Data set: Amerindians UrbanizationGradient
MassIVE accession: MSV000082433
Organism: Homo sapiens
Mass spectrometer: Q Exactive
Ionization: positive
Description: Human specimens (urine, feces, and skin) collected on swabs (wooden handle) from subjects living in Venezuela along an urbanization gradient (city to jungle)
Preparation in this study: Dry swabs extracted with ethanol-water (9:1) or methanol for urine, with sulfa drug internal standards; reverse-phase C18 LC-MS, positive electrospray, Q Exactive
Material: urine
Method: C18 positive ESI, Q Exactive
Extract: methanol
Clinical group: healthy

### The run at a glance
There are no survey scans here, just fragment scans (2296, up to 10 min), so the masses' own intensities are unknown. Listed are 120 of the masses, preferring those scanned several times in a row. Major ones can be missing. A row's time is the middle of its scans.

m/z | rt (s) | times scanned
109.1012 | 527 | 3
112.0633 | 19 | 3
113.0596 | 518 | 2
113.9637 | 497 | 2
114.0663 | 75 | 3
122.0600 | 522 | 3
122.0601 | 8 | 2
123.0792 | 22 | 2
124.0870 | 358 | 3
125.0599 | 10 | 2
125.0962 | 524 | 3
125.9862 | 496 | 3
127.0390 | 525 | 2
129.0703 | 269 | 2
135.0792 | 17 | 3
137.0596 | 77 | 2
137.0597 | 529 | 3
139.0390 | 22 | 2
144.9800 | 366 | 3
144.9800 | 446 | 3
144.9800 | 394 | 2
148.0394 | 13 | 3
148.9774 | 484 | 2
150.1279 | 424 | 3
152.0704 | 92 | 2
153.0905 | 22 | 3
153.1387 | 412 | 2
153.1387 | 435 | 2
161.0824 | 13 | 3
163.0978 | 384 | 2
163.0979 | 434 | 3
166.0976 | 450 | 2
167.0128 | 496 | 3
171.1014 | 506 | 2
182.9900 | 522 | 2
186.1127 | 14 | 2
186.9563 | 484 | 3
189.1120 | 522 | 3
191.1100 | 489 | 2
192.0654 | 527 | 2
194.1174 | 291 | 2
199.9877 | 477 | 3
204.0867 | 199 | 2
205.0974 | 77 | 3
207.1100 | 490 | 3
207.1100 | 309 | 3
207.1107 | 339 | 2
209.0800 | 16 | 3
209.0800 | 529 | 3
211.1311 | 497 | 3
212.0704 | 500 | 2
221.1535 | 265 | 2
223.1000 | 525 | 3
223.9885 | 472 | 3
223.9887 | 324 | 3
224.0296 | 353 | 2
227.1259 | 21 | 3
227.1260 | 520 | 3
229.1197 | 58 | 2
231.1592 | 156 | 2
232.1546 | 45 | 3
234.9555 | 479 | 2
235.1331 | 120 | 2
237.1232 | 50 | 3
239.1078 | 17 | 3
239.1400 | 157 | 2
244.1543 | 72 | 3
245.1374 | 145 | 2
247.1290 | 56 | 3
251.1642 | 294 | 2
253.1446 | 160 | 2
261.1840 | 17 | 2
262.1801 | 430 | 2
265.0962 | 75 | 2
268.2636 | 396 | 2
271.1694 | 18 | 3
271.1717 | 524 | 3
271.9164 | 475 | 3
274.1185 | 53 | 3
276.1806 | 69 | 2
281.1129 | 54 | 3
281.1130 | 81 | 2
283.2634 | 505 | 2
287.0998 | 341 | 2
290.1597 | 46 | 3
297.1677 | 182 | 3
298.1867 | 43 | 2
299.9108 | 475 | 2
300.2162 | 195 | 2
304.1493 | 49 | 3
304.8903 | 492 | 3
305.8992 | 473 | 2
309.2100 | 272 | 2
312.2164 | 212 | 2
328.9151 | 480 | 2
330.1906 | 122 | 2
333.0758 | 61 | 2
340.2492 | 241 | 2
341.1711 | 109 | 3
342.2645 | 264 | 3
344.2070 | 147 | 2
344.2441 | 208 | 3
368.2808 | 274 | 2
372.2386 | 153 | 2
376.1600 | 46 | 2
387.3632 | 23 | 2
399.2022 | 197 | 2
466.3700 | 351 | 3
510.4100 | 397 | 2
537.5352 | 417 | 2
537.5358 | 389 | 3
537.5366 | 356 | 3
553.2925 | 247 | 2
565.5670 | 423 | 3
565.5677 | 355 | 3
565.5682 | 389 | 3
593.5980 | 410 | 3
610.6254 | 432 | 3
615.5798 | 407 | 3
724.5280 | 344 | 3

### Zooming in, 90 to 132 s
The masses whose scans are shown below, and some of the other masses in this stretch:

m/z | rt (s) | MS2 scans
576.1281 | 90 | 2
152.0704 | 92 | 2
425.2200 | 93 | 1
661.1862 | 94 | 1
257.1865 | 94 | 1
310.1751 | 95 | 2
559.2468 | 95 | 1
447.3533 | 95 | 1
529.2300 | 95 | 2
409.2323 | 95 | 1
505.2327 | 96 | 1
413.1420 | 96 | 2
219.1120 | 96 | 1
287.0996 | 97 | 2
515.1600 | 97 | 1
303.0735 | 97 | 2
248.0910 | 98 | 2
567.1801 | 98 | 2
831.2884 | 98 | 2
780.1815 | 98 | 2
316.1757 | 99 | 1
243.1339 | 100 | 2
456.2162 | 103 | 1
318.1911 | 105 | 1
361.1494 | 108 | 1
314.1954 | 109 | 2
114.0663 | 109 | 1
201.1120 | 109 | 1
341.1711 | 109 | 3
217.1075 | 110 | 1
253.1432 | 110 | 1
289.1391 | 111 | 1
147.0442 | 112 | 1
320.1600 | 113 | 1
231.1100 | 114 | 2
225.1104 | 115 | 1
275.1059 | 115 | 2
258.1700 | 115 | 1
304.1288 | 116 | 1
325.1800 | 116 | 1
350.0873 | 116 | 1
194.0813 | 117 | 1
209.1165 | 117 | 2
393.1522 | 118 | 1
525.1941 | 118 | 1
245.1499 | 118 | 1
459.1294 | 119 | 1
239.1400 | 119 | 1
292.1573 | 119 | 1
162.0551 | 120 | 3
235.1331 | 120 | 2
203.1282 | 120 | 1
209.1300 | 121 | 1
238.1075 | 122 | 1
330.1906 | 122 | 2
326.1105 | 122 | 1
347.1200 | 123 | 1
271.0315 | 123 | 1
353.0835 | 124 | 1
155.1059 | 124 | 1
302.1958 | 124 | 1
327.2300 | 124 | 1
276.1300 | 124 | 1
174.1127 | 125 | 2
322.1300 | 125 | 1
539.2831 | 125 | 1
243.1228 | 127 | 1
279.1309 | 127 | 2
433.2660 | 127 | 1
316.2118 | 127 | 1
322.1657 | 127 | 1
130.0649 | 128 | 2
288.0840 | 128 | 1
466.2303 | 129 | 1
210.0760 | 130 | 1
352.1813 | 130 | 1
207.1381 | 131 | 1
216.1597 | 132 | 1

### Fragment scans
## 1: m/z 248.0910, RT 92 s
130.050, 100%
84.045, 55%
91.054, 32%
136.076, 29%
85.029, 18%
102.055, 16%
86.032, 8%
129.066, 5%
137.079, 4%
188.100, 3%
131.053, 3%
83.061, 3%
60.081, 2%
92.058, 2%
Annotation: Fragments: 136.076 C8H10NO+, 130.050 C5H8NO3+, 102.055 C4H8NO2+, 91.054 C7H7+, 85.029 C4H5O2+, 84.045 C4H6NO+. [M+H-H2O]+ of C13H15NO5; a weak lead is N-Phenylacetylglutamic acid, O=C(O)CCC(NC(=O)Cc1ccccc1)C(=O)O or something close to it. Estimated probability 0.63.
Chance of each structure for C13H15NO5 [M+H-H2O]+: N-Phenylacetylglutamic acid, O=C(O)CCC(NC(=O)Cc1ccccc1)C(=O)O, p=45%; something else, p=55%

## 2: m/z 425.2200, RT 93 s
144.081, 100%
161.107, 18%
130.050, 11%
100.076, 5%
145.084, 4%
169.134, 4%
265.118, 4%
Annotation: Small ions: 161.107 C10H13N2+, 144.081 C10H10N+, 130.050 C5H8NO3+.

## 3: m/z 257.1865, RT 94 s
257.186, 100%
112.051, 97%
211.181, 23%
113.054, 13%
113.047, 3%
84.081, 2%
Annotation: Losses from the precursor: CH2O2 to 211.181. Tentative composition C13H25N2O3+. A better scan would help confirm this.

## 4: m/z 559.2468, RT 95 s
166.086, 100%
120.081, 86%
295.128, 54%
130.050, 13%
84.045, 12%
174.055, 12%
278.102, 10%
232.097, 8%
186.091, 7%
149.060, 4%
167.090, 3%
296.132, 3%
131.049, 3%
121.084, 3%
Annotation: Small ions: 130.050 C5H8NO3+, 120.081 C8H10N+, 84.045 C4H6NO+. Tentative formulas, best first: C20H39N4O14+ 0.09.

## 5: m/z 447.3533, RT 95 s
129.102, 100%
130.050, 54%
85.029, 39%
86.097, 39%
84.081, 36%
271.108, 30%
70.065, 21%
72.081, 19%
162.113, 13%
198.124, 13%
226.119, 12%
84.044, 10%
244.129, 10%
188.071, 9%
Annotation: Small ions: 130.050 C5H8NO3+, 86.097 C5H12N+, 85.029 C4H5O2+, 84.081 C5H10N+, 70.065 C4H8N+.

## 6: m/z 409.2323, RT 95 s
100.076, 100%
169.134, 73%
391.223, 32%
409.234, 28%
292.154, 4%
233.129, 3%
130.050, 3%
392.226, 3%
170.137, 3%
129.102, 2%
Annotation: Losses from the precursor: H2O to 391.223. Tentative formulas, best first: C21H33N2O6+ 0.75. If right, neutral C21H32N2O6, [M+H]+.

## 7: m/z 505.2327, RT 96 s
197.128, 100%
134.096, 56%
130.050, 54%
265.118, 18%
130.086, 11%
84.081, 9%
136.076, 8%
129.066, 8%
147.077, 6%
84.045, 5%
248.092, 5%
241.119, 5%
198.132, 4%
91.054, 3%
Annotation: Small ions: 147.077 C5H11N2O3+, 134.096 C9H12N+, 130.050 C5H8NO3+, 129.066 C5H9N2O2+, 84.081 C5H10N+. Tentative formulas, best first: C29H33N2O6+ 0.38.

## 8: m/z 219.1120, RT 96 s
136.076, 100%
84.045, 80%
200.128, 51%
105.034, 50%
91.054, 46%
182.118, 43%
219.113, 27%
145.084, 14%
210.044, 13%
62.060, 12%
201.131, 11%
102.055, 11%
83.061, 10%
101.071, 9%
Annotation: Assigned ions: 136.076 C8H10NO+, 84.045 C4H6NO+. Likely formula C12H14N2O2 ([M+H]+, ion C12H15N2O2+). Estimated probability 0.82.

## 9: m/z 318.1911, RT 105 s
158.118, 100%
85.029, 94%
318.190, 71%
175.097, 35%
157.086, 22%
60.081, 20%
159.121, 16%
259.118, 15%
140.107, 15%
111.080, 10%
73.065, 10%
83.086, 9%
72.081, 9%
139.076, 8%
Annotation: Fragment formulas: 259.118 C12H19O6+, 175.097 C8H15O4+, 158.118 C8H16NO2+, 157.086 C8H13O3+, 85.029 C4H5O2+, 60.081 C3H10N+. Level 3: CAR 8:1;O2 | C15H27NO6 | [M+H]+.

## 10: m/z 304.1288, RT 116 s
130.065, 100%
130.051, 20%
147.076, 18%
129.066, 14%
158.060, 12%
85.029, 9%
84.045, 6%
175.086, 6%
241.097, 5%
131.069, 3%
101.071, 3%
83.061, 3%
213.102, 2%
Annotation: Fragment formulas: 147.076 C5H11N2O3+, 130.065 C9H8N+, 130.051 C5H8NO3+, 129.066 C5H9N2O2+. Likely indol-3-ylacetylglutamine, NC(=O)CCC(NC(=O)Cc1c[nH]c2ccccc12)C(=O)O (C15H17N3O4, [M+H]+). Estimated probability 0.72.
Chance of each structure for C15H17N3O4 [M+H]+: indol-3-ylacetylglutamine, NC(=O)CCC(NC(=O)Cc1c[nH]c2ccccc12)C(=O)O, p=72%; something else, p=28%

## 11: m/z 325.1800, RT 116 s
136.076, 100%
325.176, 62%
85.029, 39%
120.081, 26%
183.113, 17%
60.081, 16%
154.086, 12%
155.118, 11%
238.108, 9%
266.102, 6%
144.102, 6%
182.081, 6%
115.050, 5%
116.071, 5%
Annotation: Small ions: 144.102 C7H14NO2+, 120.081 C8H10N+, 115.050 C4H7N2O2+, 85.029 C4H5O2+, 60.081 C3H10N+.

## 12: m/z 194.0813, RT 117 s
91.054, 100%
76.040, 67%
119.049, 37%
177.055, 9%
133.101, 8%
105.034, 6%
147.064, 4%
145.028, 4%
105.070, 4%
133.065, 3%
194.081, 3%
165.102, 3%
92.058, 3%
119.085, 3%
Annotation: Losses from the precursor: C2H5NO2 to 119.049. Peaks explained: 177.055 C10H9O3+, 119.049 C8H7O+, 91.054 C7H7+, 76.040 C2H6NO2+. Likely Phenylacetylglycine, O=C(O)CNC(=O)Cc1ccccc1 (C10H11NO3, [M+H]+). Estimated probability 0.86.
Chance of each structure for C10H11NO3 [M+H]+: Phenylacetylglycine, O=C(O)CNC(=O)Cc1ccccc1, p=86%; something else, p=14%

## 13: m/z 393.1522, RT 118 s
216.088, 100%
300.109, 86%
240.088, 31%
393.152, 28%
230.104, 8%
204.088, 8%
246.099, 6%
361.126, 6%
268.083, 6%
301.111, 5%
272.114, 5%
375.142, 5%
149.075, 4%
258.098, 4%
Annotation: Fragment formulas: 361.126 C15H17N6O5+, 300.109 C14H14N5O3+, 216.088 C10H10N5O+, 204.088 C9H10N5O+. Tentatively COC(=O)NC(C(=O)OC)C(O)Cc1c(C)nc2n(C)c3nc[nH]c3c(=O)n12 (C16H20N6O6, [M+H]+). Estimated probability 0.67. Class: Carboxylic acids and derivatives.
Chance of each structure for C16H20N6O6 [M+H]+: COC(=O)NC(C(=O)OC)C(O)Cc1c(C)nc2n(C)c3nc[nH]c3c(=O)n12, p=67%; COC(=O)NC(CC(O)c1c(C)nc2n(C)c3nc[nH]c3c(=O)n12)C(=O)OC (in silico), p=3%; something else, p=30%

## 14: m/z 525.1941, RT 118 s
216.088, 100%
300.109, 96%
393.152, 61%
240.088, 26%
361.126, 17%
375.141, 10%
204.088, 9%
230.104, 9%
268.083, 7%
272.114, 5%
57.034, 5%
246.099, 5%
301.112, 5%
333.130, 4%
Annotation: Losses from the precursor: C5H8O4 to 393.152. Peaks explained: 230.104 C11H12N5O+, 216.088 C10H10N5O+, 204.088 C9H10N5O+, 57.034 C3H5O+. Tentatively COC(=O)NC(C(=O)OC)C(O)Cc1c(C)nc2n(C)c3c(ncn3C3OC(CO)C(O)C3O)c(=O)n12 (C21H28N6O10, [M+H]+). Estimated probability 0.59.
Chance of each structure for C21H28N6O10 [M+H]+: COC(=O)NC(C(=O)OC)C(O)Cc1c(C)nc2n(C)c3c(ncn3C3OC(CO)C(O)C3O)c(=O)n12, p=59%; something else, p=41%

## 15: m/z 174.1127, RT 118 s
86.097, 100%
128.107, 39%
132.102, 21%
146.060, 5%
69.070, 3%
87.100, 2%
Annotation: Losses from the precursor: C2H2O to 132.102, CH2O2 to 128.107. [M+H]+ of C8H15NO3; a weak lead is N-acetyl-l-leucine, CC(=O)NC(CC(C)C)C(=O)O or something close to it. Estimated probability 0.64. Class: Carboxylic acids and derivatives.

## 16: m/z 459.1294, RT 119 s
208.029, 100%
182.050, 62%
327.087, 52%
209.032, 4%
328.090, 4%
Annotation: Losses from the precursor: C5H8O4 to 327.087. Assigned product ions: 208.029 C7H6N5OS+, 182.050 C6H8N5S+. Likely CSc1nc(NC(=O)NC(C(=O)O)C(C)O)c2ncn(C3OC(CO)C(O)C3O)c2n1 (C16H22N6O8S, [M+H]+). Estimated probability 0.74.
Chance of each structure for C16H22N6O8S [M+H]+: CSc1nc(NC(=O)NC(C(=O)O)C(C)O)c2ncn(C3OC(CO)C(O)C3O)c2n1, p=74%; something else, p=26%

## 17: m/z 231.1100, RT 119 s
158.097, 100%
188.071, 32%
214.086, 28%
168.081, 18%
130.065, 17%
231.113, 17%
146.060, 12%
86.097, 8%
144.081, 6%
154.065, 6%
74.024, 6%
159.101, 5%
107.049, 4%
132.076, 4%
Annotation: Small ions: 86.097 C5H12N+, 74.024 C2H4NO2+.

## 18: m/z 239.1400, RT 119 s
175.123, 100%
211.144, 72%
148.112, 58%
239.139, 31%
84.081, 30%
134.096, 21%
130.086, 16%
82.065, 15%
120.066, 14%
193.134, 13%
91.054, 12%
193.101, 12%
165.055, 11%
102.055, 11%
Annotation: Losses from the precursor: CO to 211.144, CH2O2 to 193.134, CH2O2 + H2O to 175.123. Assigned ions: 211.144 C11H19N2O2+, 175.123 C11H15N2+, 148.112 C10H14N+. Tentative composition C12H19N2O3+. Estimated probability 0.82. Class: Carboxylic acids and derivatives.
Chance of each structure for C12H18N2O3 [M+H]+: 2-amino-6-(2-formyl-5-methylpyrrol-1-yl)hexanoic acid, Cc1ccc(C=O)n1CCCCC(N)C(=O)O (in silico), p=19%; something else, p=81%

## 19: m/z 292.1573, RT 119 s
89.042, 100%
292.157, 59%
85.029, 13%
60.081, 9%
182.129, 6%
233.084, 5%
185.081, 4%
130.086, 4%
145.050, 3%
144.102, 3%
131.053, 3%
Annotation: Tentative composition C13H26NO4S+. A better scan would help confirm this. Estimated probability 0.76.

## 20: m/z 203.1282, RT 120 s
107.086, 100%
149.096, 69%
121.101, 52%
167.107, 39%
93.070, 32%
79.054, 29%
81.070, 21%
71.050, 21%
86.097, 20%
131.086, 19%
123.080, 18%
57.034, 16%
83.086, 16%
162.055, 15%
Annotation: Losses from the precursor: 2 H2O to 167.107, 3 H2O to 149.096. Small ions: 86.097 C5H12N+, 83.086 C6H11+, 81.070 C6H9+, 71.050 C4H7O+, 57.034 C3H5O+.

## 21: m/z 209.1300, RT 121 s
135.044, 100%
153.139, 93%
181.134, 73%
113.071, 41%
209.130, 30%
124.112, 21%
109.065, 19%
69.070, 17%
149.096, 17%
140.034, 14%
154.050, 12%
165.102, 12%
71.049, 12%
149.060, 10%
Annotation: Assigned ions: 153.139 C9H17N2+, 135.044 C8H7O2+. Tentative composition C11H17N2O2+. Estimated probability 0.78.

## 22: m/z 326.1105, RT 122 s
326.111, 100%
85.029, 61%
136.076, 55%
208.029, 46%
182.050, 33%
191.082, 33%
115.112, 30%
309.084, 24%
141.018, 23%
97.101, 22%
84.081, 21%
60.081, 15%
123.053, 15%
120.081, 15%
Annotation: Losses from the precursor: NH3 to 309.084. Assigned product ions: 309.084 C15H14N2NaO4+, 191.082 C10H11N2O2+, 141.018 C6H5O4+, 136.076 C8H10NO+, 97.101 C7H13+, 85.029 C4H5O2+. [M+Na]+ of C15H17N3O4; a weak lead is indol-3-ylacetylglutamine, NC(=O)CCC(NC(=O)Cc1c[nH]c2ccccc12)C(=O)O or something close to it. Estimated probability 0.51. Class: Carboxylic acids and derivatives.
Chance of each structure for C15H17N3O4 [M+Na]+: indol-3-ylacetylglutamine, NC(=O)CCC(NC(=O)Cc1c[nH]c2ccccc12)C(=O)O, p=39%; something else, p=61%

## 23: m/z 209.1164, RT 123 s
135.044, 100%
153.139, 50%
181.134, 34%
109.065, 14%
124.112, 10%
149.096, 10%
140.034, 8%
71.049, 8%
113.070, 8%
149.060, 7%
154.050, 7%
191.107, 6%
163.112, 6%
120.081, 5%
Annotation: Tentative composition C12H17O3+. Estimated probability 0.87.

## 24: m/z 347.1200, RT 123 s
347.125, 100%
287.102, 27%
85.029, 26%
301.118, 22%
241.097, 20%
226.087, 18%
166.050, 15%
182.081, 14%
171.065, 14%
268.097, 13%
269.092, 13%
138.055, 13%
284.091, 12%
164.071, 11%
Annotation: Small ions: 85.029 C4H5O2+.

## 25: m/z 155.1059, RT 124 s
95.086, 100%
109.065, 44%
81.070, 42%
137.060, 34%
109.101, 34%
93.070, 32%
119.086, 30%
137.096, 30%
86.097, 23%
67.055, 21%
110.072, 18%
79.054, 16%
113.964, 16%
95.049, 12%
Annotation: Losses from the precursor: 2 H2O to 119.086, CH2O2 to 109.101, C2H6O to 109.065, C2H4O2 to 95.086. Small ions: 109.101 C8H13+, 95.086 C7H11+, 93.070 C7H9+, 86.097 C5H12N+, 81.070 C6H9+.

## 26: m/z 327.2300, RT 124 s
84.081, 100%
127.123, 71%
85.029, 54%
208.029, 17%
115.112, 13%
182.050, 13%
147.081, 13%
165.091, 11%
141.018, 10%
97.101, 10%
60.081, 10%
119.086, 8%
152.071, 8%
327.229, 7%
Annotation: Small ions: 127.123 C7H15N2+, 97.101 C7H13+, 85.029 C4H5O2+, 84.081 C5H10N+, 60.081 C3H10N+.

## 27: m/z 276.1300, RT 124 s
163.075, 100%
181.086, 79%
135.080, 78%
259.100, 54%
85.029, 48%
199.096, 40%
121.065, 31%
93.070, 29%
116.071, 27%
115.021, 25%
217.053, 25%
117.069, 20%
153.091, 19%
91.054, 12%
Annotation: Small ions: 117.069 C9H9+, 116.071 C5H10NO2+, 93.070 C7H9+, 91.054 C7H7+, 85.029 C4H5O2+.

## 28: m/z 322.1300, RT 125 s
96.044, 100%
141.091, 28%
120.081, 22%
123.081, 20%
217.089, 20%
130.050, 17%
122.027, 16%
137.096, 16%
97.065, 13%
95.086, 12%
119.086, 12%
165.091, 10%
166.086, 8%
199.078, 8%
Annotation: Likely formula C13H23NO6S ([M+H]+, ion C13H24NO6S+). A better scan would help confirm this. Estimated probability 0.77.

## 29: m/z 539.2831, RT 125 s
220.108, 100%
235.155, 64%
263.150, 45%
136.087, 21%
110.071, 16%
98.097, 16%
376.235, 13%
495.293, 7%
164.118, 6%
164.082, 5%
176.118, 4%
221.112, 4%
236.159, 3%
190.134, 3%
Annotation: Small ions: 136.087 C7H10N3+, 110.071 C5H8N3+, 98.097 C6H12N+.

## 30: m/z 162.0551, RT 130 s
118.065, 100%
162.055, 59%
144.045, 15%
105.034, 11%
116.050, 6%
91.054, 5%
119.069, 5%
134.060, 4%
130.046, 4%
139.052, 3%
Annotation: Assigned ions: 144.045 C9H6NO+, 118.065 C8H8N+, 116.050 C8H6N+, 91.054 C7H7+. Neutral formula C9H7NO2 ([M+H]+); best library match Indole-3-carboxylic acid, SMILES O=C(O)c1c[nH]c2ccccc12.

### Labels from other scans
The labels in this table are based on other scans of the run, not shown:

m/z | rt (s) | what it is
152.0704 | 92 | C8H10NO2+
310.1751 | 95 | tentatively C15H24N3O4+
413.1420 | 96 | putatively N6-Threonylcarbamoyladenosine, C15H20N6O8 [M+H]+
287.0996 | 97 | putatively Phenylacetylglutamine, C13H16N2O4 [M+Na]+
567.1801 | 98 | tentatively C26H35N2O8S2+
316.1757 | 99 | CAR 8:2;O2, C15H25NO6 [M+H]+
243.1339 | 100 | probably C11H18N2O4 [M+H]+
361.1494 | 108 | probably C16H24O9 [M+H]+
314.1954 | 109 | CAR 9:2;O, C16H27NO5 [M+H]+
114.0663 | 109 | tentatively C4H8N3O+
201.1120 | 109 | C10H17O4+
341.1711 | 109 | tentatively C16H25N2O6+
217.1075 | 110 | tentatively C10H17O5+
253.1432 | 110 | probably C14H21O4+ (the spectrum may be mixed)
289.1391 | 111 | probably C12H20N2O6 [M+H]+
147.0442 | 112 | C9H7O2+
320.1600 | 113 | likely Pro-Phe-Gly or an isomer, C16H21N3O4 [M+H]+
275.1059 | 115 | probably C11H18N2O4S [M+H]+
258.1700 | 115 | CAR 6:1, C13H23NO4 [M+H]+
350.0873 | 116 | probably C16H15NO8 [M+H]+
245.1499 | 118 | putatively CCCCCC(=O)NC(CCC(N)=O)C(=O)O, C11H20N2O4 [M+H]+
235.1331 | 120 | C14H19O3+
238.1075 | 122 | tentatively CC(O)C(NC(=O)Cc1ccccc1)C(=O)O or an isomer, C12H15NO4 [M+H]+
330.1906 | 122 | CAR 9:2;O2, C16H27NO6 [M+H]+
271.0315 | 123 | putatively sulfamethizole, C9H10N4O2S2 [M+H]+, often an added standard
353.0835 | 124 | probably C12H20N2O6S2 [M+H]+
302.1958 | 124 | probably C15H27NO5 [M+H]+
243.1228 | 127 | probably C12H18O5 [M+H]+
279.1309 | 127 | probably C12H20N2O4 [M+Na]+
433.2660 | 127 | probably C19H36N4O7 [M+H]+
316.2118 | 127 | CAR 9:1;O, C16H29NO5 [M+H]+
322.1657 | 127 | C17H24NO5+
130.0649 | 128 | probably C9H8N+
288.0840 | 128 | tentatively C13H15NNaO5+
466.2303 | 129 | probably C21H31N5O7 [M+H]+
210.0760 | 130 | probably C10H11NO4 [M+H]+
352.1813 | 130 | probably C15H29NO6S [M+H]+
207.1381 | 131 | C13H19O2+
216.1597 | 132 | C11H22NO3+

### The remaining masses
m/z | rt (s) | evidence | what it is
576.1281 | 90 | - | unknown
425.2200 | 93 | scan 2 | unknown
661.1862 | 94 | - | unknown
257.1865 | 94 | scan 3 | tentatively C13H25N2O3+
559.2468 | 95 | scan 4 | unknown
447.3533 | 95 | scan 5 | unknown
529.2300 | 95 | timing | probably [2M+H]+ of the molecule that gives 287.0996 (putatively Phenylacetylglutamine)
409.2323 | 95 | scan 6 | unknown
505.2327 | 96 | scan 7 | unknown
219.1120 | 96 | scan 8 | probably C12H14N2O2 [M+H]+
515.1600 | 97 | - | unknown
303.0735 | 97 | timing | probably [M+K]+ of the molecule that gives 287.0996 (putatively Phenylacetylglutamine)
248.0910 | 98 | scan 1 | tentatively N-Phenylacetylglutamic acid or an isomer, C13H15NO5 [M+H-H2O]+
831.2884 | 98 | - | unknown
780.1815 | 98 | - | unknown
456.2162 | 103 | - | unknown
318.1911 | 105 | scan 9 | CAR 8:1;O2, C15H27NO6 [M+H]+
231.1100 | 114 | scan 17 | unknown
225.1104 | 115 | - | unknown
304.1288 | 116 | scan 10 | likely indol-3-ylacetylglutamine, C15H17N3O4 [M+H]+
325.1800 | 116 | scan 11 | unknown
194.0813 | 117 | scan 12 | likely Phenylacetylglycine, C10H11NO3 [M+H]+
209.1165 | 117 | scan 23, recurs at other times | tentatively C12H17O3+ (perhaps background, or a peak's tail)
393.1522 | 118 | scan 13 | tentatively COC(=O)NC(C(=O)OC)C(O)Cc1c(C)nc2n(C)c3nc[nH]c3c(=O)n12, C16H20N6O6 [M+H]+
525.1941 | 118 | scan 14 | tentatively COC(=O)NC(C(=O)OC)C(O)Cc1c(C)nc2n(C)c3c(ncn3C3OC(CO)C(O)C3O)c(=O)n12, C21H28N6O10 [M+H]+
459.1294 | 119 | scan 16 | likely CSc1nc(NC(=O)NC(C(=O)O)C(C)O)c2ncn(C3OC(CO)C(O)C3O)c2n1, C16H22N6O8S [M+H]+
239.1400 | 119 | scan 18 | tentatively C12H19N2O3+
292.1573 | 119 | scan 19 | tentatively C13H26NO4S+
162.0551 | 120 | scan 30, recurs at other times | putatively Indole-3-carboxylic acid, C9H7NO2 [M+H]+ (perhaps background, or a peak's tail)
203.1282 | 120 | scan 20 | unknown
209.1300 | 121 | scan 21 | tentatively C11H17N2O2+
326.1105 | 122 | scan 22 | tentatively indol-3-ylacetylglutamine or an isomer, C15H17N3O4 [M+Na]+
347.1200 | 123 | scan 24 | unknown
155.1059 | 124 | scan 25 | unknown
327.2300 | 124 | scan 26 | unknown
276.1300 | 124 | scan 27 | unknown
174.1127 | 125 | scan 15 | tentatively N-acetyl-l-leucine or an isomer, C8H15NO3 [M+H]+
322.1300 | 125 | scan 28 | probably C13H23NO6S [M+H]+
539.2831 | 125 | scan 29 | unknown

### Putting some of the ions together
- At 97 s, 3 masses probably come from one molecule, putatively Phenylacetylglutamine (C13H16N2O4): 287.0996 [M+Na]+, 303.0735 [M+K]+ and 529.2300 [2M+H]+.